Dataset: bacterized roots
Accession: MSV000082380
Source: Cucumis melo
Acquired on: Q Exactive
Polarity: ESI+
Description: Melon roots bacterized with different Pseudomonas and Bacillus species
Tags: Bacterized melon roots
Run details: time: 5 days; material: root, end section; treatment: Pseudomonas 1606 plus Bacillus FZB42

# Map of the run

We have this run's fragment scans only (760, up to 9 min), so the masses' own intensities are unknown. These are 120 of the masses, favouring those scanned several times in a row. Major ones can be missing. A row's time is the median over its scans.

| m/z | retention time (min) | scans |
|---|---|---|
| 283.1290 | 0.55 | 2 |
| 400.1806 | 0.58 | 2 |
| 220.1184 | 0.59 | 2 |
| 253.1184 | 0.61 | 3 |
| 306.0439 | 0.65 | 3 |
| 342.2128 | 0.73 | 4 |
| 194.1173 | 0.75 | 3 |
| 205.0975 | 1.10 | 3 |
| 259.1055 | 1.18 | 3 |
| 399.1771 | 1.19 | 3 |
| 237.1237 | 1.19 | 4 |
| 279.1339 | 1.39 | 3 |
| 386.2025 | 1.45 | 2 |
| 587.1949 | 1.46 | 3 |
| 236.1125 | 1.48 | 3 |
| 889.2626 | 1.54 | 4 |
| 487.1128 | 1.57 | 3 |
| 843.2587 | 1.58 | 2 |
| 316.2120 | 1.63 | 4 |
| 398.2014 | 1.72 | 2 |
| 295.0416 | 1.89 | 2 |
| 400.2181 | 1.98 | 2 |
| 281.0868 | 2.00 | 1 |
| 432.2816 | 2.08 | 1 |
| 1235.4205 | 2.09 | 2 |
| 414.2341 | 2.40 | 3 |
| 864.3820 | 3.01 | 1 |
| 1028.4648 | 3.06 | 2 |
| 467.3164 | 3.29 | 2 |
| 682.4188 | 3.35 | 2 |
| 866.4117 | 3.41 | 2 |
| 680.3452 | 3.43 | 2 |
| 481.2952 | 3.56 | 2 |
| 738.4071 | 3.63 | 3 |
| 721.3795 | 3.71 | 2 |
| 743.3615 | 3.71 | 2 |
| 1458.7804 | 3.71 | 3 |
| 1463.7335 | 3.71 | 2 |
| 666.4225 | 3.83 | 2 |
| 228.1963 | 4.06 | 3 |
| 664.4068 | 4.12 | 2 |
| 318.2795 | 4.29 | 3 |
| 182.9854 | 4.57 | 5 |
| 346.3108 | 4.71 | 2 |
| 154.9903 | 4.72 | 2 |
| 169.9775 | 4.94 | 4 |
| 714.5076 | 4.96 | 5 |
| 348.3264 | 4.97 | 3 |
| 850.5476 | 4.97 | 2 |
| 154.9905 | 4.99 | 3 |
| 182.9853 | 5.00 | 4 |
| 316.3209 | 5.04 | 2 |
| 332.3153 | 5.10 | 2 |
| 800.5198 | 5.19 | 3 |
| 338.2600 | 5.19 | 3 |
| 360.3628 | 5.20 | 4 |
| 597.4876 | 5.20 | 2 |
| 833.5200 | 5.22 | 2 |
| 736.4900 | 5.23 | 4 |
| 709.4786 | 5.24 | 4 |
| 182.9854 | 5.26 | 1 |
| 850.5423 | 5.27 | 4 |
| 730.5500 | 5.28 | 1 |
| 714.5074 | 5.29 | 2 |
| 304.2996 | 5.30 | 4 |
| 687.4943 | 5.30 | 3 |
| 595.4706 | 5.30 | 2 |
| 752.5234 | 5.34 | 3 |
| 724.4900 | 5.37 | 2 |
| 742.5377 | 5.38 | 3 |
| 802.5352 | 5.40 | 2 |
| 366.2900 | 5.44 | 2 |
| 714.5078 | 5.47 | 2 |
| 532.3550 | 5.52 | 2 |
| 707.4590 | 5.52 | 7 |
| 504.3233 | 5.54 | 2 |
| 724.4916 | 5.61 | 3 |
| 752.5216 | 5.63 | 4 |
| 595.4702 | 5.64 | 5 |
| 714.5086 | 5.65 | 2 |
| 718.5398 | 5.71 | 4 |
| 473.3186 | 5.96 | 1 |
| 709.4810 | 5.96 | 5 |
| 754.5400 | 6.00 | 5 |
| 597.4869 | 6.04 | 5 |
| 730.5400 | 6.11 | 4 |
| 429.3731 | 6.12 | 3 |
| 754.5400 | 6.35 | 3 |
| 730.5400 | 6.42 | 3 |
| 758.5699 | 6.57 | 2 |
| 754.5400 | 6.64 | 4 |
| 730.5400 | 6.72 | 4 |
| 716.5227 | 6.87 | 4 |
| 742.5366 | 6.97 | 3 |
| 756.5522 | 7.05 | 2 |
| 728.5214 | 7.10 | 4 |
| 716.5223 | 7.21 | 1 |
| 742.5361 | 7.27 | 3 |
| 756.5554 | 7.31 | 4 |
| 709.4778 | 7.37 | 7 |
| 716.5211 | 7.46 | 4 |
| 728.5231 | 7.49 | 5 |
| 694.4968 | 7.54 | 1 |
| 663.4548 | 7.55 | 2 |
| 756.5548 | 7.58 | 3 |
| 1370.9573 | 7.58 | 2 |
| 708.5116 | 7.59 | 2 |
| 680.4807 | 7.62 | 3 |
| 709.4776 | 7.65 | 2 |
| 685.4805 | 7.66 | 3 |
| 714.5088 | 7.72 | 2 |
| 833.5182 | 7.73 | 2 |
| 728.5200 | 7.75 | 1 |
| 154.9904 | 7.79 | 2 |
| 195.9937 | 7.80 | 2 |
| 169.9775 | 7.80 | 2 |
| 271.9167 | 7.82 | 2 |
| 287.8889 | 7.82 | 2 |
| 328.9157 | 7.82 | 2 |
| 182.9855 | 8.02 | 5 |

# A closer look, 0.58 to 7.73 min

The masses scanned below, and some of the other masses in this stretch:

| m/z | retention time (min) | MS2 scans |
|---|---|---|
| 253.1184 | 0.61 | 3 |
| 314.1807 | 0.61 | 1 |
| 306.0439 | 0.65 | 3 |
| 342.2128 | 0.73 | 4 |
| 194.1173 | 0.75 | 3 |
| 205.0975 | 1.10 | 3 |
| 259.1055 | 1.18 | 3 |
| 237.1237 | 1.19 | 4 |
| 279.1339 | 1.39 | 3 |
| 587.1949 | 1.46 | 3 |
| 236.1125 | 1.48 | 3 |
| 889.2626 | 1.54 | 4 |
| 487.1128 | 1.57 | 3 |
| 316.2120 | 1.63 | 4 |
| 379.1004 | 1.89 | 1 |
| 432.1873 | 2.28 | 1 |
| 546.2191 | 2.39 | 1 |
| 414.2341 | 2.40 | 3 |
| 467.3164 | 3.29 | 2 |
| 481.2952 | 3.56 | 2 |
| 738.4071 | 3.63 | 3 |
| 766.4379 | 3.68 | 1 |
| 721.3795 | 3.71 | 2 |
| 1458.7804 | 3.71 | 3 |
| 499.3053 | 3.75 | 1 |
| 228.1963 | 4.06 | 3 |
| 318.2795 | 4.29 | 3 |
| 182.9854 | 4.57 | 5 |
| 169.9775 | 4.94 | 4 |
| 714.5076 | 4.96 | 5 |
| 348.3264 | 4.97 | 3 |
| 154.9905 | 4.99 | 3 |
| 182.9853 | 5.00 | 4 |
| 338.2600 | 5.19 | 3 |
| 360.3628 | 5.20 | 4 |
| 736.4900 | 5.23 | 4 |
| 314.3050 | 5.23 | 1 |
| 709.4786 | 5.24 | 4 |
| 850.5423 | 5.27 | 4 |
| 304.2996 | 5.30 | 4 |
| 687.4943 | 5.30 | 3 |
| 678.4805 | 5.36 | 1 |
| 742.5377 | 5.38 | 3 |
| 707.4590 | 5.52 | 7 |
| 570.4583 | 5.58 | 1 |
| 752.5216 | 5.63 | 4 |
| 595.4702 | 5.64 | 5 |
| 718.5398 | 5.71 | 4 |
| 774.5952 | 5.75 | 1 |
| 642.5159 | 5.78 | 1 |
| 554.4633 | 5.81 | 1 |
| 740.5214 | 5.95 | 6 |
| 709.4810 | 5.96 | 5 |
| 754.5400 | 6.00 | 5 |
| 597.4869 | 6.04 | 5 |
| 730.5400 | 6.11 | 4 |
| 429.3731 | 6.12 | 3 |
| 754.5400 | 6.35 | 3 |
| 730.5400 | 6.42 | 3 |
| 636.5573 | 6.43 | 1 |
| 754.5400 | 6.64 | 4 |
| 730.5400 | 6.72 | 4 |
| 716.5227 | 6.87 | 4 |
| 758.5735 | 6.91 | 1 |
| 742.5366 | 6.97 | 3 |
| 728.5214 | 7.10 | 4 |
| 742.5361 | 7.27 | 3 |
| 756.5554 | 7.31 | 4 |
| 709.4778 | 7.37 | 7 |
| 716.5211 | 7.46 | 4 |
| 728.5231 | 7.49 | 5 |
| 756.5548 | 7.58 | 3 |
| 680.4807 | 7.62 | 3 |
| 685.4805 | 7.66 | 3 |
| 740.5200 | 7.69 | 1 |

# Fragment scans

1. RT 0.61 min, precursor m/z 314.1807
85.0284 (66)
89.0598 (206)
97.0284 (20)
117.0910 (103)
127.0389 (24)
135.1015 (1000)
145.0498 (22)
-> Likely formula C12H24O8 ([M+NH4]+, ion C12H28NO8+). Likely class: Organooxygen compounds.
Structure candidates for C12H24O8 [M+NH4]+, most likely first: 0.18 CCOCCOCCOC1OC(CO)C(O)C(O)C1O (in silico); 0.82 not listed
Peak assignments: m/z 135.1015 C6H15O3+ (loss of C6H13NO5); m/z 117.0910 C6H13O2+ (loss of C6H15NO6); m/z 89.0598 C4H9O2+; m/z 85.0284 C4H5O2+

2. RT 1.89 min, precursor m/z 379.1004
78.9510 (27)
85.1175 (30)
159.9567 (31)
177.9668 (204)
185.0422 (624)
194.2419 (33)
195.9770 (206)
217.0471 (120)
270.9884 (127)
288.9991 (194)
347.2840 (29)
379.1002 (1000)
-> Likely formula C16H20O9 ([M+Na]+, ion C16H20NaO9+).
Structure candidates for C16H20O9 [M+Na]+, most likely first: 0.13 Feruloyl Hexoside, COc1cc(C=CC(=O)OC2OC(CO)C(O)C(O)C2O)ccc1O; 0.09 COc1cc(C=CC(=O)O)ccc1OC1OC(CO)C(O)C(O)C1O; 0.04 COc1ccc(C=CC(=O)OC2OC(CO)C(O)C(O)C2O)cc1O; 0.04 COc1ccc(C=CC(=O)O)cc1OC1OC(CO)C(O)C(O)C1O; 0.70 not listed
Peak assignments: m/z 379.1002 C16H20NaO9+ precursor; m/z 217.0471 C10H10NaO4+ (loss of C6H10O5); m/z 185.0422 C6H10NaO5+ (loss of C10H10O4)

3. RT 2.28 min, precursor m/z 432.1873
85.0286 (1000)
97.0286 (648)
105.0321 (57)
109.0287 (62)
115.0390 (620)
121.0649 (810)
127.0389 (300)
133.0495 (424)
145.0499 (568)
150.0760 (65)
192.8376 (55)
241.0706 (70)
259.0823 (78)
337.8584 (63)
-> Likely formula C19H26O10 ([M+NH4]+, ion C19H30NO10+).
Structure candidates for C19H26O10 [M+NH4]+, most likely first: 0.18 Ptelatoside A, C=Cc1ccc(OC2OC(COC3OCC(O)C(O)C3O)C(O)C(O)C2O)cc1; 0.10 C=Cc1ccc(OC2OC(COC3OCC(O)(CO)C3O)C(O)C(O)C2O)cc1; 0.72 not listed
Peak assignments: m/z 259.0823 C11H15O7+ (loss of C8H15NO3); m/z 241.0706 C11H13O6+ (loss of C8H17NO4); m/z 150.0760 C5H12NO4+; m/z 145.0499 C6H9O4+; m/z 133.0495 C5H9O4+; m/z 127.0389 C6H7O3+; m/z 121.0649 C8H9O+; m/z 115.0390 C5H7O3+; m/z 109.0287 C6H5O2+; m/z 97.0286 C5H5O2+; m/z 85.0286 C4H5O2+

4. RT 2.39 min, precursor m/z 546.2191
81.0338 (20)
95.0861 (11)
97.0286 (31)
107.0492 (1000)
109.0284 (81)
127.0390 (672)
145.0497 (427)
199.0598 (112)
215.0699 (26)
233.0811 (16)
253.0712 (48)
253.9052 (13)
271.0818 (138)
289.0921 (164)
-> Likely formula C24H32O13 ([M+NH4]+, ion C24H36NO13+).
Peak assignments: m/z 289.0921 C12H17O8+; m/z 271.0818 C12H15O7+; m/z 253.0712 C12H13O6+; m/z 199.0598 C9H11O5+; m/z 145.0497 C6H9O4+; m/z 127.0390 C6H7O3+; m/z 109.0284 C6H5O2+; m/z 107.0492 C7H7O+

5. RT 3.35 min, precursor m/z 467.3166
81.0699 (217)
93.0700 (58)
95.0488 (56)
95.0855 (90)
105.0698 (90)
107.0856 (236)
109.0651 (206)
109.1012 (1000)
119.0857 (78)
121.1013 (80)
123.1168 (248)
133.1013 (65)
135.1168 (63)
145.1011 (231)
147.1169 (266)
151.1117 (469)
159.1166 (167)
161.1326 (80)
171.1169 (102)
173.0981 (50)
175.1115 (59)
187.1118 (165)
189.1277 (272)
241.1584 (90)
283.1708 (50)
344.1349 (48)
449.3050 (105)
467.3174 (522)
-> The ion is C30H43O4+.
Peak assignments: m/z 467.3174 C30H43O4+ precursor; m/z 449.3050 C30H41O3+ (loss of H2O); m/z 241.1584 C17H21O+; m/z 189.1277 C13H17O+; m/z 187.1118 C13H15O+; m/z 175.1115 C12H15O+; m/z 171.1169 C13H15+; m/z 161.1326 C12H17+; m/z 159.1166 C12H15+; m/z 151.1117 C10H15O+; m/z 147.1169 C11H15+; m/z 145.1011 C11H13+; m/z 135.1168 C10H15+; m/z 133.1013 C10H13+; m/z 123.1168 C9H15+; m/z 121.1013 C9H13+; m/z 119.0857 C9H11+; m/z 109.1012 C8H13+; m/z 109.0651 C7H9O+; m/z 107.0856 C8H11+; m/z 105.0698 C8H9+; m/z 95.0855 C7H11+; m/z 95.0488 C6H7O+; m/z 93.0700 C7H9+; m/z 81.0699 C6H9+

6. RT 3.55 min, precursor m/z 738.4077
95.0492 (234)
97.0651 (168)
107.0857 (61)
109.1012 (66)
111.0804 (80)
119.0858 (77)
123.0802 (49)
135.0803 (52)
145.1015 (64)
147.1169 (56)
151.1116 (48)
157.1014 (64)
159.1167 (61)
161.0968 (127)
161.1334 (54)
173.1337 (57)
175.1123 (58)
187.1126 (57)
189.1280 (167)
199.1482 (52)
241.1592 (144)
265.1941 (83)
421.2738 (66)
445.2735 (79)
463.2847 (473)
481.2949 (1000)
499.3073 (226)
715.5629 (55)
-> Level 3: C38H56O13 | [M+NH4]+ | Cucurbitacin B 2-O-beta-D-glucoside or isomer | CC(O)(C(=O)C=CC(C)(C)OC(C)=O)C1C(O)CC2(C)C3CC=C4C(CC(OC5OC(CO)C(O)C(O)C5O)C(=O)C4(C)C)C3(C)C(=O)CC12C.
Peak assignments: m/z 499.3073 C30H43O6+; m/z 481.2949 C30H41O5+; m/z 421.2738 C28H37O3+; m/z 265.1941 C20H25+; m/z 241.1592 C17H21O+; m/z 189.1280 C13H17O+; m/z 175.1123 C12H15O+; m/z 161.0968 C11H13O+; m/z 151.1116 C10H15O+; m/z 111.0804 C7H11O+; m/z 97.0651 C6H9O+; m/z 95.0492 C6H7O+

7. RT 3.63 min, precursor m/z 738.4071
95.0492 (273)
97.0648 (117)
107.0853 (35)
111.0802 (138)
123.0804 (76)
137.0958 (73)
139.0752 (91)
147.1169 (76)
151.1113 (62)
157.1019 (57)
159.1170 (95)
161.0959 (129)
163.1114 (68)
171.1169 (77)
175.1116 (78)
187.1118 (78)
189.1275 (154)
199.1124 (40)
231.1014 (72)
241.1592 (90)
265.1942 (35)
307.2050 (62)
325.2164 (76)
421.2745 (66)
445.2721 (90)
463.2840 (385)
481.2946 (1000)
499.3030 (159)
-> [M+NH4]+ of C38H56O13. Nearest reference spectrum Cucurbitacin B 2-O-beta-D-glucoside, OCC1OC(OC2CC3C(=CCC4C3(C)C(=O)CC3(C)C(C(C)(O)C(=O)C=CC(C)(C)OC(C)=O)C(O)CC43C)C(C)(C)C2=O)C(O)C(O)C1O; the fit is partial, so an isomer is as likely. (Lipids and lipid-like molecules / Steroids and steroid derivatives).
Peak assignments: m/z 481.2946 C30H41O5+; m/z 421.2745 C28H37O3+; m/z 325.2164 C22H29O2+; m/z 307.2050 C22H27O+; m/z 265.1942 C20H25+; m/z 241.1592 C17H21O+; m/z 231.1014 C14H15O3+; m/z 189.1275 C13H17O+; m/z 187.1118 C13H15O+; m/z 175.1116 C12H15O+; m/z 171.1169 C13H15+; m/z 163.1114 C11H15O+; m/z 161.0959 C11H13O+; m/z 159.1170 C12H15+; m/z 157.1019 C12H13+; m/z 151.1113 C10H15O+; m/z 147.1169 C11H15+; m/z 139.0752 C8H11O2+; m/z 137.0958 C9H13O+; m/z 123.0804 C8H11O+; m/z 111.0802 C7H11O+; m/z 107.0853 C8H11+; m/z 97.0648 C6H9O+; m/z 95.0492 C6H7O+

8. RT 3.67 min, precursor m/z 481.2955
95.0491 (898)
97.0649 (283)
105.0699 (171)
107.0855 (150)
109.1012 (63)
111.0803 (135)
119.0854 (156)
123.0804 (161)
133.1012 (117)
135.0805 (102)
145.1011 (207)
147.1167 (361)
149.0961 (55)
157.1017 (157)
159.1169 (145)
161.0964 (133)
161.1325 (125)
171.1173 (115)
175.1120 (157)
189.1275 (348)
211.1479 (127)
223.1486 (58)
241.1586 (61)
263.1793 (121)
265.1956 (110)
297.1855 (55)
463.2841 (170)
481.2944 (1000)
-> The ion is C30H41O5+. Likely class: Steroids and steroid derivatives. May be an in-source fragment.
Peak assignments: m/z 481.2944 C30H41O5+ precursor; m/z 463.2841 C30H39O4+ (loss of H2O); m/z 297.1855 C20H25O2+ (loss of C10H16O3); m/z 265.1956 C20H25+; m/z 263.1793 C20H23+; m/z 241.1586 C17H21O+; m/z 223.1486 C17H19+; m/z 211.1479 C16H19+; m/z 189.1275 C13H17O+; m/z 175.1120 C12H15O+; m/z 171.1173 C13H15+; m/z 161.1325 C12H17+; m/z 161.0964 C11H13O+; m/z 159.1169 C12H15+; m/z 157.1017 C12H13+; m/z 149.0961 C10H13O+; m/z 147.1167 C11H15+; m/z 145.1011 C11H13+; m/z 135.0805 C9H11O+; m/z 133.1012 C10H13+; m/z 123.0804 C8H11O+; m/z 119.0854 C9H11+; m/z 111.0803 C7H11O+; m/z 109.1012 C8H13+; m/z 107.0855 C8H11+; m/z 105.0699 C8H9+; m/z 97.0649 C6H9O+; m/z 95.0491 C6H7O+

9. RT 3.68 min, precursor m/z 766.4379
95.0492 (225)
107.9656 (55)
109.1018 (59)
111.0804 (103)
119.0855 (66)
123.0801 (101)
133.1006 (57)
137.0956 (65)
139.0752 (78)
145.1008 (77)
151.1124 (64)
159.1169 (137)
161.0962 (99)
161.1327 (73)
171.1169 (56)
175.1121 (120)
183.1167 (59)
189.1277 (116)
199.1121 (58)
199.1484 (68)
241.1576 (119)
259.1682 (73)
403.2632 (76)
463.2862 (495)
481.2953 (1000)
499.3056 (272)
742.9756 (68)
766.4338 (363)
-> Likely formula C40H60O13 ([M+NH4]+, ion C40H64NO13+). Likely class: Steroids and steroid derivatives.
Peak assignments: m/z 766.4338 C40H64NO13+ precursor; m/z 499.3056 C30H43O6+; m/z 481.2953 C30H41O5+; m/z 403.2632 C28H35O2+; m/z 259.1682 C17H23O2+; m/z 199.1484 C15H19+; m/z 199.1121 C14H15O+; m/z 189.1277 C13H17O+; m/z 183.1167 C14H15+; m/z 175.1121 C12H15O+; m/z 171.1169 C13H15+; m/z 161.1327 C12H17+; m/z 161.0962 C11H13O+; m/z 159.1169 C12H15+; m/z 151.1124 C10H15O+; m/z 145.1008 C11H13+; m/z 139.0752 C8H11O2+; m/z 137.0956 C9H13O+; m/z 133.1006 C10H13+; m/z 123.0801 C8H11O+; m/z 119.0855 C9H11+; m/z 111.0804 C7H11O+; m/z 109.1018 C8H13+; m/z 95.0492 C6H7O+

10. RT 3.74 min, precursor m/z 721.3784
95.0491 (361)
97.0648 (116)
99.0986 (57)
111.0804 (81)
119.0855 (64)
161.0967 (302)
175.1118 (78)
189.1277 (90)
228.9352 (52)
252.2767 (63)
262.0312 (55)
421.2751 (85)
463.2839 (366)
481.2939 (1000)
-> Comes out with scan 6, and the two masses fit one molecule, C38H56O13, as [M+NH4]+ there and [M+H]+ here. Tentative: Cucurbitacin B 2-O-beta-D-glucoside (C38H56O13, [M+H]+), O=C1C(OC2OC(CO)C(O)C(O)C2O)CC2C(=CCC3C2(C)C(=O)CC2(C)C(C(C)(O)C(=O)C=CC(C)(C)OC(C)=O)C(O)CC32C)C1(C)C, or a close isomer.
Peak assignments: m/z 481.2939 C30H41O5+; m/z 463.2839 C30H39O4+; m/z 421.2751 C28H37O3+; m/z 161.0967 C11H13O+; m/z 97.0648 C6H9O+; m/z 95.0491 C6H7O+

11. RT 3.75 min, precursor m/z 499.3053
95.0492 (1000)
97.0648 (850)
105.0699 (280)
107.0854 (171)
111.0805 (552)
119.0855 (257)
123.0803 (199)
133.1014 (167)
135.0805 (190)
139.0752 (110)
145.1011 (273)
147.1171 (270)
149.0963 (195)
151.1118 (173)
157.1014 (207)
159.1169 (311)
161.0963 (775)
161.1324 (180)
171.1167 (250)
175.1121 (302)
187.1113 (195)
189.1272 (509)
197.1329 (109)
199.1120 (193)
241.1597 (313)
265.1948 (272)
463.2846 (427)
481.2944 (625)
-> The ion is C30H43O6+.
Peak assignments: m/z 481.2944 C30H41O5+ (loss of H2O); m/z 463.2846 C30H39O4+ (loss of 2 H2O); m/z 265.1948 C20H25+; m/z 241.1597 C17H21O+; m/z 199.1120 C14H15O+; m/z 197.1329 C15H17+; m/z 189.1272 C13H17O+; m/z 187.1113 C13H15O+; m/z 175.1121 C12H15O+; m/z 171.1167 C13H15+; m/z 161.1324 C12H17+; m/z 161.0963 C11H13O+; m/z 159.1169 C12H15+; m/z 157.1014 C12H13+; m/z 151.1118 C10H15O+; m/z 149.0963 C10H13O+; m/z 147.1171 C11H15+; m/z 145.1011 C11H13+; m/z 139.0752 C8H11O2+; m/z 135.0805 C9H11O+; m/z 133.1014 C10H13+; m/z 123.0803 C8H11O+; m/z 119.0855 C9H11+; m/z 111.0805 C7H11O+; m/z 107.0854 C8H11+; m/z 105.0699 C8H9+; m/z 97.0648 C6H9O+; m/z 95.0492 C6H7O+

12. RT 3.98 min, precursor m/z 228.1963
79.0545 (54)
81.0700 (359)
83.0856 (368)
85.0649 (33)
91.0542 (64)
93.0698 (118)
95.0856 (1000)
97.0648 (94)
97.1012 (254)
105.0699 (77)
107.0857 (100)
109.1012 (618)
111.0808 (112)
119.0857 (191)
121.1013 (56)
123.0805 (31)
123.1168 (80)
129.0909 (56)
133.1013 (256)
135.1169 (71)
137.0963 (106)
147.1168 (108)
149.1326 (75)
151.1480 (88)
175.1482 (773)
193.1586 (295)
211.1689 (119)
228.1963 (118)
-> The ion is C13H26NO2+. Likely class: Fatty Acyls.
Peak assignments: m/z 228.1963 C13H26NO2+ precursor; m/z 211.1689 C13H23O2+ (loss of NH3); m/z 193.1586 C13H21O+ (loss of H2O + NH3); m/z 175.1482 C13H19+ (loss of 2 H2O + NH3); m/z 151.1480 C11H19+ (loss of C2H7NO2); m/z 149.1326 C11H17+; m/z 147.1168 C11H15+; m/z 135.1169 C10H15+; m/z 133.1013 C10H13+; m/z 129.0909 C7H13O2+ (loss of C6H13N); m/z 123.1168 C9H15+ (loss of C4H11NO2); m/z 121.1013 C9H13+; m/z 119.0857 C9H11+; m/z 111.0808 C7H11O+ (loss of C6H15NO); m/z 109.1012 C8H13+ (loss of C5H13NO2); m/z 107.0857 C8H11+; m/z 105.0699 C8H9+; m/z 97.1012 C7H13+ (loss of C6H13NO2); m/z 97.0648 C6H9O+ (loss of C7H17NO); m/z 95.0856 C7H11+ (loss of C6H15NO2); m/z 93.0698 C7H9+; m/z 91.0542 C7H7+; m/z 83.0856 C6H11+ (loss of C7H15NO2); m/z 81.0700 C6H9+ (loss of C7H17NO2); m/z 79.0545 C6H7+

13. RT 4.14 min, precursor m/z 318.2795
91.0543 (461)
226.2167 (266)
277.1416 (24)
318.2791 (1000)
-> The ion is C21H36NO+.
Peak assignments: m/z 318.2791 C21H36NO+ precursor; m/z 226.2167 C14H28NO+ (loss of C7H8); m/z 91.0543 C7H7+

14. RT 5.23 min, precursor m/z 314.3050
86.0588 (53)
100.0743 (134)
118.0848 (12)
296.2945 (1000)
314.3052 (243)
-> Likely formula C19H39NO2 ([M+H]+, ion C19H40NO2+).
Peak assignments: m/z 314.3052 C19H40NO2+ precursor; m/z 296.2945 C19H38NO+ (loss of H2O)

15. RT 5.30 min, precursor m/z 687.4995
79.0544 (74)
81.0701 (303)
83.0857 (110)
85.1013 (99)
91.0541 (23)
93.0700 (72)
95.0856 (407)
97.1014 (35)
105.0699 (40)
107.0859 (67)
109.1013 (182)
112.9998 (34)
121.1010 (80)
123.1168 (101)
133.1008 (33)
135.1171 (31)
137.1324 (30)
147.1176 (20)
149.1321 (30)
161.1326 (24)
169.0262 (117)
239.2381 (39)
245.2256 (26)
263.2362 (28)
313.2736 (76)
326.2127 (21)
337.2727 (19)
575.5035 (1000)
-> Likely formula C38H71O8P ([M+H]+, ion C38H72O8P+). Likely class: Glycerophospholipids.
Peak assignments: m/z 575.5035 C37H67O4+ (loss of CH5O4P); m/z 313.2736 C19H37O3+; m/z 169.0262 C4H10O5P+; m/z 123.1168 C9H15+; m/z 121.1010 C9H13+; m/z 109.1013 C8H13+; m/z 107.0859 C8H11+; m/z 95.0856 C7H11+; m/z 93.0700 C7H9+; m/z 85.1013 C6H13+; m/z 83.0857 C6H11+; m/z 81.0701 C6H9+; m/z 79.0544 C6H7+

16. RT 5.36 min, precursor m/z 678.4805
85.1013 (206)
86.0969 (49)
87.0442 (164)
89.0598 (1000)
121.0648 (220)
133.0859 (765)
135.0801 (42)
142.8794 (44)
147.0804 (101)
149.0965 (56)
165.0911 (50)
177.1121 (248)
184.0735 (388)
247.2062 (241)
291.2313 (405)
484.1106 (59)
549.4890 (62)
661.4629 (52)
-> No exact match. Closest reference: Nonoxynol-9, CCCCCCCCCc1ccc(OCCOCCOCCOCCOCCOCCOCCOCCOCCO)cc1 ([M+NH4]+ 634.4525), shifted by +44.0262 (+C2H4O). Formula C35H64O11, [M+NH4]+. Treat the relationship as a lead only.
Peak assignments: m/z 291.2313 C19H31O2+; m/z 247.2062 C17H27O+; m/z 177.1121 C8H17O4+; m/z 165.0911 C10H13O2+; m/z 149.0965 C10H13O+; m/z 147.0804 C10H11O+; m/z 135.0801 C9H11O+; m/z 133.0859 C6H13O3+; m/z 121.0648 C8H9O+; m/z 89.0598 C4H9O2+; m/z 87.0442 C4H7O2+; m/z 85.1013 C6H13+

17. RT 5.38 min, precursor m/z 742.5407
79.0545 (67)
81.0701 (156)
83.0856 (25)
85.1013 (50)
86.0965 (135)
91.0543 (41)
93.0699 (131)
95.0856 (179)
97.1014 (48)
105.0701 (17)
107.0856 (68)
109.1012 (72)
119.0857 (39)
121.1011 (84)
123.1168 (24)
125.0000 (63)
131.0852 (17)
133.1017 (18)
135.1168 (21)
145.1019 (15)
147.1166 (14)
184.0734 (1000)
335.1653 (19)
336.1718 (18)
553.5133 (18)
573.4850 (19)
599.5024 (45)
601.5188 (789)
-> The ion is C41H77NO8P+.
Peak assignments: m/z 601.5188 C39H69O4+ (loss of C2H8NO4P); m/z 599.5024 C39H67O4+; m/z 184.0734 C5H15NO4P+; m/z 125.0000 C2H6O4P+; m/z 121.1011 C9H13+; m/z 109.1012 C8H13+; m/z 107.0856 C8H11+; m/z 97.1014 C7H13+; m/z 95.0856 C7H11+; m/z 93.0699 C7H9+; m/z 91.0543 C7H7+; m/z 86.0965 C5H12N+; m/z 85.1013 C6H13+; m/z 81.0701 C6H9+; m/z 79.0545 C6H7+

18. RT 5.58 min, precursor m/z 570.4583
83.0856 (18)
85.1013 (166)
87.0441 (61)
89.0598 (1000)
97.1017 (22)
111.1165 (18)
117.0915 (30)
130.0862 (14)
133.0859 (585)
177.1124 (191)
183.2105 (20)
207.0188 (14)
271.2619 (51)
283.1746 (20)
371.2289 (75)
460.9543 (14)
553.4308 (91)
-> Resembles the [M+NH4]+ spectrum of Polidocanol (CCCCCCCCCCCCOCCOCCOCCOCCOCCOCCOCCOCCOCCO, m/z 600.4681); the precursor differs by -CH2O. Likely C29H60O9, observed as [M+NH4]+. The link is tentative.
Peak assignments: m/z 553.4308 C29H61O9+ (loss of NH3); m/z 371.2289 C16H35O9+ (loss of C13H29N); m/z 283.1746 C12H27O7+; m/z 183.2105 C13H27+; m/z 177.1124 C8H17O4+; m/z 133.0859 C6H13O3+; m/z 117.0915 C6H13O2+; m/z 111.1165 C8H15+; m/z 97.1017 C7H13+; m/z 89.0598 C4H9O2+; m/z 87.0441 C4H7O2+; m/z 85.1013 C6H13+; m/z 83.0856 C6H11+

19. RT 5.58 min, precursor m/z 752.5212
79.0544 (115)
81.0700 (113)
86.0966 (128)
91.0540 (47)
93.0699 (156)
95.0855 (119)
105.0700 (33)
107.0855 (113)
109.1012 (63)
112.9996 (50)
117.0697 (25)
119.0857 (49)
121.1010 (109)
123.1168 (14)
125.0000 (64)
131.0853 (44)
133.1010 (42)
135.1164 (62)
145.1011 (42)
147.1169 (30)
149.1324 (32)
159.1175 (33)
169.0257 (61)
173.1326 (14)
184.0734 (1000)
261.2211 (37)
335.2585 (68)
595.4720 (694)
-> Lipid: PC 34:5 (C42H74NO8P, [M+H]+). Sum composition; the individual chains are not resolved.
Peak assignments: m/z 335.2585 C21H35O3+; m/z 184.0734 C5H15NO4P+; m/z 169.0257 C4H10O5P+; m/z 145.1011 C11H13+; m/z 135.1164 C10H15+; m/z 133.1010 C10H13+; m/z 131.0853 C10H11+; m/z 125.0000 C2H6O4P+; m/z 121.1010 C9H13+; m/z 119.0857 C9H11+; m/z 112.9996 CH6O4P+; m/z 109.1012 C8H13+; m/z 107.0855 C8H11+; m/z 95.0855 C7H11+; m/z 93.0699 C7H9+; m/z 91.0540 C7H7+; m/z 86.0966 C5H12N+; m/z 81.0700 C6H9+; m/z 79.0544 C6H7+

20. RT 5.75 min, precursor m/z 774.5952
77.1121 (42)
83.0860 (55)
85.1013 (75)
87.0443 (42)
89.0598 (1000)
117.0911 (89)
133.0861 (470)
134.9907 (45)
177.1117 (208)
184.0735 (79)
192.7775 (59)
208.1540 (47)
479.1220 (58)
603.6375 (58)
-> Likely formula C39H80O13 ([M+NH4]+, ion C39H84NO13+). Likely class: Organooxygen compounds.
Structure candidates for C39H80O13 [M+NH4]+, most likely first: 0.49 CCCCCCCCCCCCCCCOCCOCCOCCOCCOCCOCCOCCOCCOCCOCCOCCOCCO; 0.51 not listed
Peak assignments: m/z 208.1540 C9H22NO4+; m/z 177.1117 C8H17O4+; m/z 133.0861 C6H13O3+; m/z 117.0911 C6H13O2+; m/z 89.0598 C4H9O2+; m/z 87.0443 C4H7O2+; m/z 85.1013 C6H13+; m/z 83.0860 C6H11+

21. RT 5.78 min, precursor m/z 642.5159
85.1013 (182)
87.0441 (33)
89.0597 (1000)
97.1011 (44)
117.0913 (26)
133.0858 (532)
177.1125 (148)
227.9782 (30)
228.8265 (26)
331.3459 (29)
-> Likely formula C33H68O10 ([M+NH4]+, ion C33H72NO10+). Likely class: Organooxygen compounds.
Structure candidates for C33H68O10 [M+NH4]+, most likely first: 0.51 CCCCCCCCCCCCCCCOCCOCCOCCOCCOCCOCCOCCOCCOCCO; 0.49 not listed
Peak assignments: m/z 177.1125 C8H17O4+; m/z 133.0858 C6H13O3+; m/z 97.1011 C7H13+; m/z 89.0597 C4H9O2+; m/z 85.1013 C6H13+

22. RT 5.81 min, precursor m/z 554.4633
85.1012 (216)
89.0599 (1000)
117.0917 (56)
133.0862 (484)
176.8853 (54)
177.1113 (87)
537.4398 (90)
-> Likely formula C29H60O8 ([M+NH4]+, ion C29H64NO8+). Likely class: Organooxygen compounds.
Structure candidates for C29H60O8 [M+NH4]+, most likely first: 0.48 CCCCCCCCCCCCCCCOCCOCCOCCOCCOCCOCCOCCO; 0.52 not listed
Peak assignments: m/z 117.0917 C6H13O2+; m/z 85.1012 C6H13+

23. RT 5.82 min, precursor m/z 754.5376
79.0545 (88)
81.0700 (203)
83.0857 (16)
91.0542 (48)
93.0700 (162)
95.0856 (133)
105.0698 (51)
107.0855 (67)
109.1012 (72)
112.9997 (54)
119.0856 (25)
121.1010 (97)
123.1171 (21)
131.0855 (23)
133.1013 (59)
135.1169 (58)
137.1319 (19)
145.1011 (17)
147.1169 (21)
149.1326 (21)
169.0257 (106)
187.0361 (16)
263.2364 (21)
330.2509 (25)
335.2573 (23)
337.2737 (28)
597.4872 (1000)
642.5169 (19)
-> The ion is C40H78NNaO8P+. Another ion of the same compound would help confirm this.
Peak assignments: m/z 135.1169 C10H15+; m/z 133.1013 C10H13+; m/z 121.1010 C9H13+; m/z 109.1012 C8H13+; m/z 107.0855 C8H11+; m/z 105.0698 C8H9+; m/z 95.0856 C7H11+; m/z 93.0700 C7H9+; m/z 91.0542 C7H7+; m/z 81.0700 C6H9+; m/z 79.0545 C6H7+

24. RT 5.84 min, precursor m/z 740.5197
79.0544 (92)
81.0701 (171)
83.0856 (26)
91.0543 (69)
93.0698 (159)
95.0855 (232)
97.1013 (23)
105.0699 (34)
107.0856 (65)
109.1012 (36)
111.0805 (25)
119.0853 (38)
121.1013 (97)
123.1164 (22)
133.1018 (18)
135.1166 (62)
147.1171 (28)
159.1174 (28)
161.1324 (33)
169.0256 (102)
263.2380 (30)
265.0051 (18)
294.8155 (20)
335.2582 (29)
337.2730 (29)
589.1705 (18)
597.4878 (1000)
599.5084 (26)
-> The ion is C39H76NNaO8P+. Another ion of the same compound would help confirm this.
Peak assignments: m/z 135.1166 C10H15+; m/z 121.1013 C9H13+; m/z 107.0856 C8H11+; m/z 95.0855 C7H11+; m/z 93.0698 C7H9+; m/z 91.0543 C7H7+; m/z 81.0701 C6H9+; m/z 79.0544 C6H7+

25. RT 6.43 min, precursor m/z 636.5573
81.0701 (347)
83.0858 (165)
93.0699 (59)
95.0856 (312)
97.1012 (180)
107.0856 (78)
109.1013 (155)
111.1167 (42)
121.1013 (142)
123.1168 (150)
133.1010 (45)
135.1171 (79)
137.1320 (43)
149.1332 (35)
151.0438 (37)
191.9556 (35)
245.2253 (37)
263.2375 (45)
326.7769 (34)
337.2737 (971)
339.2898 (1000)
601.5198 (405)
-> Fragments are those of a diacylglycerol. Mass fits DG 18:1_18:2, C39H70O5, as [M+NH4]+.
Peak assignments: m/z 601.5198 C39H69O4+ (loss of H2O + NH3); m/z 339.2898 C21H39O3+; m/z 337.2737 C21H37O3+; m/z 263.2375 C18H31O+; m/z 137.1320 C10H17+; m/z 135.1171 C10H15+; m/z 133.1010 C10H13+; m/z 123.1168 C9H15+; m/z 121.1013 C9H13+; m/z 111.1167 C8H15+; m/z 109.1013 C8H13+; m/z 107.0856 C8H11+; m/z 97.1012 C7H13+; m/z 95.0856 C7H11+; m/z 93.0699 C7H9+; m/z 83.0858 C6H11+; m/z 81.0701 C6H9+

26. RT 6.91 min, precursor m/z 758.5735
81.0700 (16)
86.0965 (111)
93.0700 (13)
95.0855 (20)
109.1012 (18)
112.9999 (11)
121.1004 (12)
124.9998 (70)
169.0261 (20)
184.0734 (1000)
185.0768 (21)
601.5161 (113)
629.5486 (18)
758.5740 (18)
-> Level 3: PC 34:2 | C42H80NO8P | [M+H]+.
Peak assignments: m/z 758.5740 C42H81NO8P+ precursor; m/z 184.0734 C5H15NO4P+; m/z 124.9998 C2H6O4P+; m/z 86.0965 C5H12N+

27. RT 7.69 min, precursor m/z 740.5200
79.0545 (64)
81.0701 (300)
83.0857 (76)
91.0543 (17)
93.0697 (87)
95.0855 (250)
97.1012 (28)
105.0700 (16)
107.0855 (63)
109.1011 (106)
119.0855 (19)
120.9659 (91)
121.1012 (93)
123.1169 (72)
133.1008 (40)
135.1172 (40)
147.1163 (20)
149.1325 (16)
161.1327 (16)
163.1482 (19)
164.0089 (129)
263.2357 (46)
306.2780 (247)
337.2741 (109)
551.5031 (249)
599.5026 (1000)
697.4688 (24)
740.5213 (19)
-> Lipid: PE 36:4 (C41H74NO8P, [M+H]+).
Peak assignments: m/z 740.5213 C41H75NO8P+ precursor; m/z 599.5026 C39H67O4+ (loss of C2H8NO4P); m/z 551.5031 C35H67O4+ (loss of C6H8NO4P); m/z 337.2741 C21H37O3+; m/z 306.2780 C20H36NO+; m/z 133.1008 C10H13+; m/z 123.1169 C9H15+; m/z 121.1012 C9H13+; m/z 109.1011 C8H13+; m/z 107.0855 C8H11+; m/z 95.0855 C7H11+; m/z 93.0697 C7H9+; m/z 83.0857 C6H11+; m/z 81.0701 C6H9+; m/z 79.0545 C6H7+

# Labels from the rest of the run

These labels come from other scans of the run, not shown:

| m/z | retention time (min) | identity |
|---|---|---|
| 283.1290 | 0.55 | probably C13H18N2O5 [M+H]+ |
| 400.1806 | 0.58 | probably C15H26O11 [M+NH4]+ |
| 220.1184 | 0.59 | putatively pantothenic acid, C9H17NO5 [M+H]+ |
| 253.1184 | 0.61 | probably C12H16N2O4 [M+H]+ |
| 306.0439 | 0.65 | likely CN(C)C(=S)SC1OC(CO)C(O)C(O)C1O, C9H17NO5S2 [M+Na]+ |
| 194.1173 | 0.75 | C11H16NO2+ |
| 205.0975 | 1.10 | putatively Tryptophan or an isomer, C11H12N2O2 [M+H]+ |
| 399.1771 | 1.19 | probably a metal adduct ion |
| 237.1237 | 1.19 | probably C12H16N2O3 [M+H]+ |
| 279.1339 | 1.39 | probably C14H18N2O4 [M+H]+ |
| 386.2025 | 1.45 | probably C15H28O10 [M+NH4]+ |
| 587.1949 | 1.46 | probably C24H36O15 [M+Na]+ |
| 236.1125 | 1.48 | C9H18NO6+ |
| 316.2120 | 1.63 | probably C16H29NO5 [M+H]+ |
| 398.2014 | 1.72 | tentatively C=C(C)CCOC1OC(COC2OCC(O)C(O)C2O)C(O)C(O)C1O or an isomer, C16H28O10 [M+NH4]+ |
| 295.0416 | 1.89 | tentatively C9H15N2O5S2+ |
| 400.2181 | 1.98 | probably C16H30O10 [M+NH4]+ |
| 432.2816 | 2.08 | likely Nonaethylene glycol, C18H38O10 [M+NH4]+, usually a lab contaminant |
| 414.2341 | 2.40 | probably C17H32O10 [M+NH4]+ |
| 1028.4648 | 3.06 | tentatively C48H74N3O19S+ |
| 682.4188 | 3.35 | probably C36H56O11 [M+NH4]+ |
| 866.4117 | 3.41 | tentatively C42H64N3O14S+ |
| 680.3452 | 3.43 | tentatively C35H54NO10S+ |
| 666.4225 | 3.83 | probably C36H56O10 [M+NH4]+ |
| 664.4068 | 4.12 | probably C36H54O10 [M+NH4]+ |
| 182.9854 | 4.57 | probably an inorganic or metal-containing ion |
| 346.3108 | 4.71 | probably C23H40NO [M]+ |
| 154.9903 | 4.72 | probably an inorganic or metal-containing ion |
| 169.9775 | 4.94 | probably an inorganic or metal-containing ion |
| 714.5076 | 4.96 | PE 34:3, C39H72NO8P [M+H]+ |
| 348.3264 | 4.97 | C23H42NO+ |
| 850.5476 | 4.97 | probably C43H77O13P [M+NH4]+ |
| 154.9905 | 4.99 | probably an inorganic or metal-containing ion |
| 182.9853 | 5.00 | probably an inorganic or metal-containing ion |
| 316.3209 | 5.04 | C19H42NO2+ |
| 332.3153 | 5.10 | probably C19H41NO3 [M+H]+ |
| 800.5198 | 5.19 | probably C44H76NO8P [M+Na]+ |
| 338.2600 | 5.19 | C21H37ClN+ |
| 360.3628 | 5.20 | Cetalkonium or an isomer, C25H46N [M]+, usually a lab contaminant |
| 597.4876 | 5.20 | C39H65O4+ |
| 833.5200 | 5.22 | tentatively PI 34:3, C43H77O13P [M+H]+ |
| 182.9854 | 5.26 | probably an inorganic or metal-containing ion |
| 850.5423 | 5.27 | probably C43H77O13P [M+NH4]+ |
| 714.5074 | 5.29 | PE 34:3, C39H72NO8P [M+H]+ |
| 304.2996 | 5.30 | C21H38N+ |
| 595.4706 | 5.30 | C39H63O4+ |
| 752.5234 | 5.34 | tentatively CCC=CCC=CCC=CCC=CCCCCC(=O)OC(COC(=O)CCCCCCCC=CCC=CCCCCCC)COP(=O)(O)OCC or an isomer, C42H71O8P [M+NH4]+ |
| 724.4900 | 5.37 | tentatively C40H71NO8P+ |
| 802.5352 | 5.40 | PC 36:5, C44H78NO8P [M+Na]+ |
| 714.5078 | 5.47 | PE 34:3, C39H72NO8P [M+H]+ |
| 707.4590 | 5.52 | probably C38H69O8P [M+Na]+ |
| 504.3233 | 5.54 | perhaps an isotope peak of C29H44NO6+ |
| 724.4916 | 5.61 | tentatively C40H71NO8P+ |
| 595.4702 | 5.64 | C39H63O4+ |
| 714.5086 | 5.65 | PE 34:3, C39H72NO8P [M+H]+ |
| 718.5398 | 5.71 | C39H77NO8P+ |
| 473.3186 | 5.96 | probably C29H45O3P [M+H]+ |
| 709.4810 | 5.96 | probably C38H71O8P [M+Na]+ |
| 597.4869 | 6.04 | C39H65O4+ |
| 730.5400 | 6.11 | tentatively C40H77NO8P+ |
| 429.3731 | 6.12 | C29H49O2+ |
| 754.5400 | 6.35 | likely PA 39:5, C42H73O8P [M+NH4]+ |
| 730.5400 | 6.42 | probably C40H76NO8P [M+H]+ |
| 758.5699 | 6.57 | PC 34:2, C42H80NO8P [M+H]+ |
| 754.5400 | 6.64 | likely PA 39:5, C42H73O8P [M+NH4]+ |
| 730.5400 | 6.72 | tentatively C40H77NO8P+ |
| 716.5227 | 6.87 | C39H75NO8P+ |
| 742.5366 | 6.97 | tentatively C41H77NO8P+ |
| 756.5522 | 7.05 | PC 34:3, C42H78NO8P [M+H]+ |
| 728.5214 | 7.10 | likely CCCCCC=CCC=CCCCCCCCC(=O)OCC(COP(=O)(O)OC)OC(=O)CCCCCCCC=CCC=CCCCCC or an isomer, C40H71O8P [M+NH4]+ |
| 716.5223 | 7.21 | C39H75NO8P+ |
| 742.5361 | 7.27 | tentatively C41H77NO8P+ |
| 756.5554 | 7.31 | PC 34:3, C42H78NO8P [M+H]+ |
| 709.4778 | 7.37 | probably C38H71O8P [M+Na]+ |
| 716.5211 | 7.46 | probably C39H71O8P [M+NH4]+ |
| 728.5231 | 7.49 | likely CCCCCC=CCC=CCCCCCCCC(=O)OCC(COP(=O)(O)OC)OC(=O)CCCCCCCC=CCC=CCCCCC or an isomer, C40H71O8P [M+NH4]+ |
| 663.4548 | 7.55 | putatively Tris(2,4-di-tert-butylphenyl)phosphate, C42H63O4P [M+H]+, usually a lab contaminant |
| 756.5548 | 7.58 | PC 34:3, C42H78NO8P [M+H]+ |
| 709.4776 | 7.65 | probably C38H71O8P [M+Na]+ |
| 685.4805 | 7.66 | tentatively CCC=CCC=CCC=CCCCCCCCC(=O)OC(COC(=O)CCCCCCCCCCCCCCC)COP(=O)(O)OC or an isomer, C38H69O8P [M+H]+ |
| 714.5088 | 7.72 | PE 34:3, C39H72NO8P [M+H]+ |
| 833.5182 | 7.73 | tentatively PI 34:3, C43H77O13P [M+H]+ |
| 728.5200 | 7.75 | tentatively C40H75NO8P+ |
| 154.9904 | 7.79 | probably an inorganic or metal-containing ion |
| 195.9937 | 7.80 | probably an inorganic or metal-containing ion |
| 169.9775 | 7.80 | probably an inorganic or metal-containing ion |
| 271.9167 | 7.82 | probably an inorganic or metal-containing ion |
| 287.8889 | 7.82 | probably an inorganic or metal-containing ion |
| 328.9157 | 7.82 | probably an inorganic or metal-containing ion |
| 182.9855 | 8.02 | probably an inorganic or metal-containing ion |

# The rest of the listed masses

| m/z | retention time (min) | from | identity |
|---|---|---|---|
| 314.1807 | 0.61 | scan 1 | probably C12H24O8 [M+NH4]+ |
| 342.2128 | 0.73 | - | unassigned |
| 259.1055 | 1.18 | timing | probably [M+Na]+ of the molecule that gives 237.1237 (C12H16N2O3) |
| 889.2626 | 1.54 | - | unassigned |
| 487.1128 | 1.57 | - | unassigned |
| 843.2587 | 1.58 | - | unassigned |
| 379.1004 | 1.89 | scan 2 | probably C16H20O9 [M+Na]+ |
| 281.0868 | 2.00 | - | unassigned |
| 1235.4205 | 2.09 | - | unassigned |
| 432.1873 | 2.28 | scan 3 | probably C19H26O10 [M+NH4]+ |
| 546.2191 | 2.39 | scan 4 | probably C24H32O13 [M+NH4]+ |
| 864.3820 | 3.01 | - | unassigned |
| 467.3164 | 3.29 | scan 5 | C30H43O4+ |
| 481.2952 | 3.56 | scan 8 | C30H41O5+ |
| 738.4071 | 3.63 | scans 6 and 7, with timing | probably [M+NH4]+ of the molecule that gives 721.3795 (tentatively Cucurbitacin B 2-O-beta-D-glucoside or an isomer) |
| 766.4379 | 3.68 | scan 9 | probably C40H60O13 [M+NH4]+ |
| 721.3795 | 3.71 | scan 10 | tentatively Cucurbitacin B 2-O-beta-D-glucoside or an isomer, C38H56O13 [M+H]+ |
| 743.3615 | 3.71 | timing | probably [M+Na]+ of the molecule that gives 721.3795 (tentatively Cucurbitacin B 2-O-beta-D-glucoside or an isomer) |
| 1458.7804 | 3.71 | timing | probably [2M+NH4]+ of the molecule that gives 721.3795 (tentatively Cucurbitacin B 2-O-beta-D-glucoside or an isomer) |
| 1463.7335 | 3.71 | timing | probably [2M+Na]+ of the molecule that gives 721.3795 (tentatively Cucurbitacin B 2-O-beta-D-glucoside or an isomer) |
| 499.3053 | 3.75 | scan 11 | C30H43O6+ |
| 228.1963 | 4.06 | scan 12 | C13H26NO2+ |
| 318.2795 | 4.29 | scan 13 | C21H36NO+ |
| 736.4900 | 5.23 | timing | probably [M+Na]+ of the molecule that gives 714.5074 (PE 34:3) |
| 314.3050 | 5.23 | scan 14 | probably C19H39NO2 [M+H]+ |
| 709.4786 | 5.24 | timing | probably [M+Na]+ of the molecule that gives 687.4943 (C38H71O8P) |
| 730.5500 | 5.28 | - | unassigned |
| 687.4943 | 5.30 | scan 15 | probably C38H71O8P [M+H]+ |
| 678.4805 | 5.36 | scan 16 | probably C35H64O11 [M+NH4]+ |
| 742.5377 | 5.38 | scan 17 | C41H77NO8P+ |
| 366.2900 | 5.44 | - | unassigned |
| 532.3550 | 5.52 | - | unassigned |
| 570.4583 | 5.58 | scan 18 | probably C29H60O9 [M+NH4]+ |
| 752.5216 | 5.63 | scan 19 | PC 34:5, C42H74NO8P [M+H]+ |
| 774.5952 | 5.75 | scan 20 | probably C39H80O13 [M+NH4]+ |
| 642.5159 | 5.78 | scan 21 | probably C33H68O10 [M+NH4]+ |
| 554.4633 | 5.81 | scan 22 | probably C29H60O8 [M+NH4]+ |
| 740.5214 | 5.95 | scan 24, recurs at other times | probably C39H76NNaO8P+ (perhaps background, or a peak's tail) |
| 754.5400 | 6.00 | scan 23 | probably C40H78NNaO8P+ |
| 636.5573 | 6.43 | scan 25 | DG 18:1_18:2, C39H70O5 [M+NH4]+ |
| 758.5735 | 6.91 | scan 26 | PC 34:2, C42H80NO8P [M+H]+ |
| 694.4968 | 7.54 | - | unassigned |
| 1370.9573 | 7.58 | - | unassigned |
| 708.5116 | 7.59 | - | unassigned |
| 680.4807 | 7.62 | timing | probably [M+NH4]+ of the molecule that gives 663.4548 (putatively Tris(2,4-di-tert-butylphenyl)phosphate), usually a lab contaminant |
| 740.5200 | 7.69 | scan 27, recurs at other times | PE 36:4, C41H74NO8P [M+H]+ (perhaps background, or a peak's tail) |

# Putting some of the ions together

- At 1.19 min, 2 masses probably come from one molecule, C12H16N2O3: 237.1237 [M+H]+ and 259.1055 [M+Na]+.
- At 3.71 min, 5 masses probably come from one molecule, tentatively Cucurbitacin B 2-O-beta-D-glucoside or an isomer (C38H56O13): 721.3795 [M+H]+, 743.3615 [M+Na]+, 738.4071 [M+NH4]+, 1463.7335 [2M+Na]+ and 1458.7804 [2M+NH4]+.
- At 5.29 min, 2 masses probably come from one molecule, PE 34:3 (C39H72NO8P): 714.5074 [M+H]+ and 736.4900 [M+Na]+.
- At 5.30 min, 2 masses probably come from one molecule, C38H71O8P: 687.4943 [M+H]+ and 709.4786 [M+Na]+.
- At 7.55 min, 2 masses probably come from one molecule, putatively Tris(2,4-di-tert-butylphenyl)phosphate (C42H63O4P), usually a lab contaminant: 663.4548 [M+H]+ and 680.4807 [M+NH4]+.